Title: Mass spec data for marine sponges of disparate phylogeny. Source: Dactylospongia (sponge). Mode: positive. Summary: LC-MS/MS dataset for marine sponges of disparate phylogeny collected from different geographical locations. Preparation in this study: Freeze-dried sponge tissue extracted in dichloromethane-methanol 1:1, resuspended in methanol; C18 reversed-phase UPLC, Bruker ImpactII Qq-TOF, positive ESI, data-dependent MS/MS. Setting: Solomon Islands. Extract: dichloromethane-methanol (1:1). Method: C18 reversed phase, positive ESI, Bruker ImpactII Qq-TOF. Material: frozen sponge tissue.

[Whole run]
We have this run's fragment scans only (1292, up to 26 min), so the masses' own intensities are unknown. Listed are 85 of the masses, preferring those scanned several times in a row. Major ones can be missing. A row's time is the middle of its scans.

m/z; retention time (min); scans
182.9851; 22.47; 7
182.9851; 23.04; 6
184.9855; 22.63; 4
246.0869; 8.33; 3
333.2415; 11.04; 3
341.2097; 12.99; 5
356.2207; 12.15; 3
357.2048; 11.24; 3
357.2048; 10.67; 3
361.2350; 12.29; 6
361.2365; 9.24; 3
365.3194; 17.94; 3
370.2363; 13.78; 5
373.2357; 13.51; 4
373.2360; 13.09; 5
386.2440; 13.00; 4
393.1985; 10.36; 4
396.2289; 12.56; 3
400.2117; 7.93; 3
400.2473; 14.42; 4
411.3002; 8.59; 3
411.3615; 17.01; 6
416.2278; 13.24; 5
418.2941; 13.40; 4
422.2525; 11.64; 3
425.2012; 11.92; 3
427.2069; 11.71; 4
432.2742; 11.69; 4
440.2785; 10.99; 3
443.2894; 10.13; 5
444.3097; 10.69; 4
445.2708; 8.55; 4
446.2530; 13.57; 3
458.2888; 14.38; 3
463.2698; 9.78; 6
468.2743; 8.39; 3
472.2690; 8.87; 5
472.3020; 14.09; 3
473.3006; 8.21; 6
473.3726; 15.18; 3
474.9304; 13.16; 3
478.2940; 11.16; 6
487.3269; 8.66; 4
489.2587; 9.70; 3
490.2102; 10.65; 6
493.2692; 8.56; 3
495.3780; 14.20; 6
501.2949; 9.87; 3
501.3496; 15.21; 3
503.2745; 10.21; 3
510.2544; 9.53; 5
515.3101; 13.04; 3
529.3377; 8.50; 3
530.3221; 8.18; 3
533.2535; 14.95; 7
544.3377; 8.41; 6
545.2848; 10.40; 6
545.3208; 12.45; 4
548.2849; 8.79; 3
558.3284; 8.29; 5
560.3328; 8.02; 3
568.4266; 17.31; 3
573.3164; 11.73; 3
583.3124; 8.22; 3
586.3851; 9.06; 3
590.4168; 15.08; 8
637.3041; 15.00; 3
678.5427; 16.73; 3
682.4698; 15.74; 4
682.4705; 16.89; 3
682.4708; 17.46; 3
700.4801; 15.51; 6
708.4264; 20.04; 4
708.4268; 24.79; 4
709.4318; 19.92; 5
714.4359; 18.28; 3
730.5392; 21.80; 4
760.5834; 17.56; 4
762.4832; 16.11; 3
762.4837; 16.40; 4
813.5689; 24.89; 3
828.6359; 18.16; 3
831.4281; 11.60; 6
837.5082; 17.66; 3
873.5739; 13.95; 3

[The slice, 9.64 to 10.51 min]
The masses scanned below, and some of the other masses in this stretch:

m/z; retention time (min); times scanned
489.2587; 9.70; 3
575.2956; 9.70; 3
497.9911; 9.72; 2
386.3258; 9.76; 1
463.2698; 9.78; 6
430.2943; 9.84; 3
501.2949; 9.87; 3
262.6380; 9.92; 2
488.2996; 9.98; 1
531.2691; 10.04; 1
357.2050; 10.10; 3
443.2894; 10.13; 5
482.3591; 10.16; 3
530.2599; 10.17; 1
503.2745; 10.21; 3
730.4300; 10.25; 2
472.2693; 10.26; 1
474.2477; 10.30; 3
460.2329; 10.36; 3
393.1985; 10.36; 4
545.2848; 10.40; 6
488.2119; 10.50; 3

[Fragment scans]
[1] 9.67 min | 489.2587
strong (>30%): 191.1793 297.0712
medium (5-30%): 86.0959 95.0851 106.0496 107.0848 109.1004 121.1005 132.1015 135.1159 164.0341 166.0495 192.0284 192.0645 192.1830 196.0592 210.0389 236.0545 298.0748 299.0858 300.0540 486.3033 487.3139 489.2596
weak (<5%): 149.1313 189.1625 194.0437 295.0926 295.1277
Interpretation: Likely formula C26H36N2O7 ([M+H]+, ion C26H37N2O7+). (p = 0.77).
Annotated peaks:
m/z 86.0959 C5H12N+
m/z 95.0851 C7H11+
m/z 106.0496 C3H8NO3+
m/z 107.0848 C8H11+
m/z 109.1004 C8H13+
m/z 132.1015 C6H14NO2+
m/z 149.1313 C11H17+
m/z 164.0341 C8H6NO3+
m/z 166.0495 C8H8NO3+
m/z 189.1625 C14H21+
m/z 192.0284 C9H6NO4+
m/z 192.0645 C10H10NO3+
m/z 194.0437 C9H8NO4+
m/z 196.0592 C9H10NO4+
m/z 210.0389 C9H8NO5+
m/z 236.0545 C11H10NO5+
m/z 295.1277 C14H19N2O5+ (loss of C12H18O2)
m/z 297.0712 C12H13N2O7+ (loss of C14H24)
m/z 299.0858 C12H15N2O7+ (loss of C14H22)
m/z 489.2596 C26H37N2O7+ (precursor)

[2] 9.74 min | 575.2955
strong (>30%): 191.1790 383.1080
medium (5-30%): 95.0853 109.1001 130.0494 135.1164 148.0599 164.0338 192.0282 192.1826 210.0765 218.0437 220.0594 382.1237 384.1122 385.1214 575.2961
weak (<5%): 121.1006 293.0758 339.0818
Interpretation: By mass alone: 130.0494 C5H8NO3+, 95.0853 C7H11+.

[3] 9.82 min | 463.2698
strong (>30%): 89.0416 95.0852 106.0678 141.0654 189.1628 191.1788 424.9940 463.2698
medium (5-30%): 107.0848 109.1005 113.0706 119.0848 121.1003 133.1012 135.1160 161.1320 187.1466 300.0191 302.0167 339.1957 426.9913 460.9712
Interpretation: By mass alone: 161.1320 C12H17+, 133.1012 C10H13+, 113.0706 C5H9N2O+, 95.0852 C7H11+.

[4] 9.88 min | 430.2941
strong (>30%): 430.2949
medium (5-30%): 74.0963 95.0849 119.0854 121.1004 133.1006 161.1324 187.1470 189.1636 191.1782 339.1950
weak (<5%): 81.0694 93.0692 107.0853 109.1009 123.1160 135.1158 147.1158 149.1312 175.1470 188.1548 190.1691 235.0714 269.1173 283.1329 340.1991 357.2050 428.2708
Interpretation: Likely formula C26H39NO4 ([M+H]+, ion C26H40NO4+). (p = 0.85).
Annotated peaks:
m/z 74.0963 C4H12N+
m/z 81.0694 C6H9+
m/z 93.0692 C7H9+
m/z 95.0849 C7H11+
m/z 107.0853 C8H11+
m/z 109.1009 C8H13+
m/z 119.0854 C9H11+
m/z 123.1160 C9H15+
m/z 133.1006 C10H13+
m/z 147.1158 C11H15+
m/z 149.1312 C11H17+
m/z 161.1324 C12H17+
m/z 175.1470 C13H19+
m/z 187.1470 C14H19+
m/z 189.1636 C14H21+
m/z 357.2050 C22H29O4+ (loss of C4H11N)
m/z 430.2949 C26H40NO4+ (precursor)

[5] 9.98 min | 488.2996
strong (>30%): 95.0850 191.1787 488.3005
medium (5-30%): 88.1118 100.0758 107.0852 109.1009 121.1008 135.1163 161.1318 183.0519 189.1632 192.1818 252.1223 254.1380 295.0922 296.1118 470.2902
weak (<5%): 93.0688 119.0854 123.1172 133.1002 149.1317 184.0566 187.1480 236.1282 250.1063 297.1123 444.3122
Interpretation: Tentative composition C28H42NO6+. (p = 0.58).
Annotated peaks:
m/z 88.1118 C5H14N+
m/z 93.0688 C7H9+
m/z 95.0850 C7H11+
m/z 100.0758 C5H10NO+
m/z 107.0852 C8H11+
m/z 109.1009 C8H13+
m/z 119.0854 C9H11+
m/z 123.1172 C9H15+
m/z 133.1002 C10H13+
m/z 149.1317 C11H17+
m/z 161.1318 C12H17+
m/z 187.1480 C14H19+
m/z 189.1632 C14H21+
m/z 236.1282 C13H18NO3+
m/z 250.1063 C13H16NO4+
m/z 252.1223 C13H18NO4+
m/z 254.1380 C13H20NO4+
m/z 296.1118 C14H18NO6+ (loss of C14H24)
m/z 444.3122 C27H42NO4+ (loss of CO2)
m/z 470.2902 C28H40NO5+ (loss of H2O)
m/z 488.3005 C28H42NO6+ (precursor)

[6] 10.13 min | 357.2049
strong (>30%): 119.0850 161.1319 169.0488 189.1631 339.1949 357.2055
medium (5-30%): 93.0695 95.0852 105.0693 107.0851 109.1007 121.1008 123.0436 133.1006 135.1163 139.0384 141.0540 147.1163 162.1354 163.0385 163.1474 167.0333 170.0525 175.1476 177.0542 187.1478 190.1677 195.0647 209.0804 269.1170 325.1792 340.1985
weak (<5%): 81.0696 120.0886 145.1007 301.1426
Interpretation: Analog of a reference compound (COC1=CC(=O)C2=C(CC3(C)C(C)CCC4C(C)(C)CCCC43O2)C1=O); mass difference -2.0157, -H2. 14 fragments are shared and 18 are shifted. That gives C22H28O4 ([M+H]+). Most simply two fewer hydrogens (one more ring or double bond), position undetermined. The formula is firmer than the structure.
Annotated peaks:
m/z 105.0693 C8H9+
m/z 107.0851 C8H11+
m/z 109.1007 C8H13+
m/z 119.0850 C9H11+
m/z 123.0436 C7H7O2+
m/z 133.1006 C10H13+
m/z 139.0384 C7H7O3+
m/z 141.0540 C7H9O3+
m/z 147.1163 C11H15+
m/z 161.1319 C12H17+ (loss of C10H12O4)
m/z 163.0385 C9H7O3+ (loss of C13H22O)
m/z 163.1474 C12H19+ (loss of C10H10O4)
m/z 167.0333 C8H7O4+ (loss of C14H22)
m/z 169.0488 C8H9O4+ (loss of C14H20)
m/z 175.1476 C13H19+ (loss of C9H10O4)
m/z 177.0542 C10H9O3+ (loss of C12H20O)
m/z 187.1478 C14H19+ (loss of C8H10O4)
m/z 189.1631 C14H21+ (loss of C8H8O4)
m/z 195.0647 C10H11O4+ (loss of C12H18)
m/z 269.1170 C17H17O3+ (loss of C5H12O)
m/z 339.1949 C22H27O3+ (loss of H2O)
m/z 357.2055 C22H29O4+ (precursor)

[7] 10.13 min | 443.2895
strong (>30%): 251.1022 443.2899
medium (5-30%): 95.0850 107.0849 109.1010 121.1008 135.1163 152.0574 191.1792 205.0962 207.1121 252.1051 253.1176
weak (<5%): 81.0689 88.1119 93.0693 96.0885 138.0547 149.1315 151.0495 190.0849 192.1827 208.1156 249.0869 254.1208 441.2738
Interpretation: Likely formula C26H38N2O4 ([M+H]+, ion C26H39N2O4+). (p = 0.98).
Annotated peaks:
m/z 81.0689 C6H9+
m/z 88.1119 C5H14N+
m/z 93.0693 C7H9+
m/z 95.0850 C7H11+
m/z 107.0849 C8H11+
m/z 109.1010 C8H13+
m/z 138.0547 C7H8NO2+
m/z 149.1315 C11H17+
m/z 151.0495 C7H7N2O2+
m/z 190.0849 C11H12NO2+
m/z 205.0962 C11H13N2O2+
m/z 207.1121 C11H15N2O2+
m/z 249.0869 C12H13N2O4+ (loss of C14H26)
m/z 251.1022 C12H15N2O4+ (loss of C14H24)
m/z 253.1176 C12H17N2O4+ (loss of C14H22)
m/z 443.2899 C26H39N2O4+ (precursor)

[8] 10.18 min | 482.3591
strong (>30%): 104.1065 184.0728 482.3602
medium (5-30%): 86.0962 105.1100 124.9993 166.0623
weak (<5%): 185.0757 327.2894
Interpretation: C24H52NO6P, seen as [M+H]+: LPC O-16:0. Branching and the place of the chain on the backbone are not determined.
Annotated peaks:
m/z 86.0962 C5H12N+
m/z 104.1065 C5H14NO+
m/z 124.9993 C2H6O4P+
m/z 166.0623 C5H13NO3P+
m/z 184.0728 C5H15NO4P+
m/z 482.3602 C24H53NO6P+ (precursor)

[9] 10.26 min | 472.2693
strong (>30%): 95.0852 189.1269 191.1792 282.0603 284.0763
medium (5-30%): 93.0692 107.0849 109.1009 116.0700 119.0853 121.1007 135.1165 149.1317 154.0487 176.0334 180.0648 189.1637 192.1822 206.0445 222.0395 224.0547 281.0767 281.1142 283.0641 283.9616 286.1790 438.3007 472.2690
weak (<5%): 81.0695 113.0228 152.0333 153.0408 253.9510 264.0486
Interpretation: By mass alone: 119.0853 C9H11+, 116.0700 C5H10NO2+, 109.1009 C8H13+, 95.0852 C7H11+.

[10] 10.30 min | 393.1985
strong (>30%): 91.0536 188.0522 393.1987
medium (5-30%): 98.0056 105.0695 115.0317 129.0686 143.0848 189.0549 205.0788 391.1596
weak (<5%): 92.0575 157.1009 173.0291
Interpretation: Tentative composition C24H29N2OS+. (p = 0.68).
Annotated peaks:
m/z 91.0536 C7H7+
m/z 98.0056 C4H4NS+
m/z 105.0695 C8H9+
m/z 115.0317 C4H7N2S+
m/z 129.0686 C10H9+
m/z 143.0848 C11H11+
m/z 157.1009 C12H13+
m/z 188.0522 C11H10NS+
m/z 205.0788 C11H13N2S+ (loss of C13H16O)
m/z 393.1987 C24H29N2OS+ (precursor)

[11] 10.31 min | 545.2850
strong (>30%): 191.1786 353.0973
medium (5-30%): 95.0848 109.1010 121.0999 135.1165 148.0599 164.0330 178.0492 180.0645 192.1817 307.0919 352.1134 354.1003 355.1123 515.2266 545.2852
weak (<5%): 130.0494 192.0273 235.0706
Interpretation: By mass alone: 109.1010 C8H13+.

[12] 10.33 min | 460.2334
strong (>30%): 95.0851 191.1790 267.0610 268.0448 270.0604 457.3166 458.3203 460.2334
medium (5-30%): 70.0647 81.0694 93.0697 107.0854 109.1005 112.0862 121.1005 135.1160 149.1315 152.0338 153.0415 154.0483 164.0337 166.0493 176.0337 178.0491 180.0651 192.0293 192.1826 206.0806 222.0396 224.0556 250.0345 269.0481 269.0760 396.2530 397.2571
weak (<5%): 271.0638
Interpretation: By mass alone: 107.0854 C8H11+, 95.0851 C7H11+, 93.0697 C7H9+, 81.0694 C6H9+, 70.0647 C4H8N+.

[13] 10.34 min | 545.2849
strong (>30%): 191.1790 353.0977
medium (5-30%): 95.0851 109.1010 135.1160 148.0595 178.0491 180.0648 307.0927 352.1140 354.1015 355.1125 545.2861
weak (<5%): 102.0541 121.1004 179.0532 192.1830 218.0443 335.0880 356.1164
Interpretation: By mass alone: 109.1010 C8H13+, 95.0851 C7H11+.

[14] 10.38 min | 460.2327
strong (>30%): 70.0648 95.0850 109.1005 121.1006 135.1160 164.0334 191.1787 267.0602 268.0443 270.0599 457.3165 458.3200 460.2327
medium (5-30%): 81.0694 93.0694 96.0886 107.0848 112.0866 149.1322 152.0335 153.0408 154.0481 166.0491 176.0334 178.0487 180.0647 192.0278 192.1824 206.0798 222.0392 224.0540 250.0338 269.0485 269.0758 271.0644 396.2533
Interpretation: By mass alone: 149.1322 C11H17+, 95.0850 C7H11+, 93.0694 C7H9+, 81.0694 C6H9+, 70.0648 C4H8N+.

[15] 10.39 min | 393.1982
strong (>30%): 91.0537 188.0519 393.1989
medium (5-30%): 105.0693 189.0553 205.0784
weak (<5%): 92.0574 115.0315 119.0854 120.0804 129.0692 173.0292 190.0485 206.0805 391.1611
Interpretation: Tentative composition C24H29N2OS+. (p = 0.68).
Annotated peaks:
m/z 91.0537 C7H7+
m/z 105.0693 C8H9+
m/z 129.0692 C10H9+
m/z 188.0519 C11H10NS+
m/z 205.0784 C11H13N2S+ (loss of C13H16O)
m/z 393.1989 C24H29N2OS+ (precursor)

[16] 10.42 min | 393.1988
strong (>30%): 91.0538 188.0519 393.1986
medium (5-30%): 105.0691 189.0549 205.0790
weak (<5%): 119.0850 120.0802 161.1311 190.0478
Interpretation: Tentative composition C24H29N2OS+. (p = 0.68).
Annotated peaks:
m/z 91.0538 C7H7+
m/z 105.0691 C8H9+
m/z 188.0519 C11H10NS+
m/z 205.0790 C11H13N2S+ (loss of C13H16O)
m/z 393.1986 C24H29N2OS+ (precursor)

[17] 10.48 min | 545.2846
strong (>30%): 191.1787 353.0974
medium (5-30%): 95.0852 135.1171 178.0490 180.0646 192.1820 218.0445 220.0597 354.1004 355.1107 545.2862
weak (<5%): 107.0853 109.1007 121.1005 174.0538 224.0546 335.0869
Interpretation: By mass alone: 95.0852 C7H11+.

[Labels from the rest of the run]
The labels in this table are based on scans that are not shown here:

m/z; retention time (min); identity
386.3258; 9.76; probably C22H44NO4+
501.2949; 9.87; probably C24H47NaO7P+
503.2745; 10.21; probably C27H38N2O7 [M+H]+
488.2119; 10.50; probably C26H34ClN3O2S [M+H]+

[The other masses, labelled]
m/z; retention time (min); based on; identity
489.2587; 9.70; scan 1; probably C26H36N2O7 [M+H]+
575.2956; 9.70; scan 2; no label
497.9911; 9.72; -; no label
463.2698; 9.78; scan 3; no label
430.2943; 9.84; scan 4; probably C26H39NO4 [M+H]+
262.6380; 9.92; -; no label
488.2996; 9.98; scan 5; tentatively C28H42NO6+
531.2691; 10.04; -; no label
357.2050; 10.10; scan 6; probably C22H28O4 [M+H]+
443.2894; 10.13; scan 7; probably C26H38N2O4 [M+H]+
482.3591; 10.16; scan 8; putatively LPC O-16:0, C24H52NO6P [M+H]+
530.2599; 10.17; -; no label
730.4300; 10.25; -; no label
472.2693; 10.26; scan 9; no label
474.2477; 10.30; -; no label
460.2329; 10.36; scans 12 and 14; no label
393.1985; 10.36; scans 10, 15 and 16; tentatively C24H29N2OS+
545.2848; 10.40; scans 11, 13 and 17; no label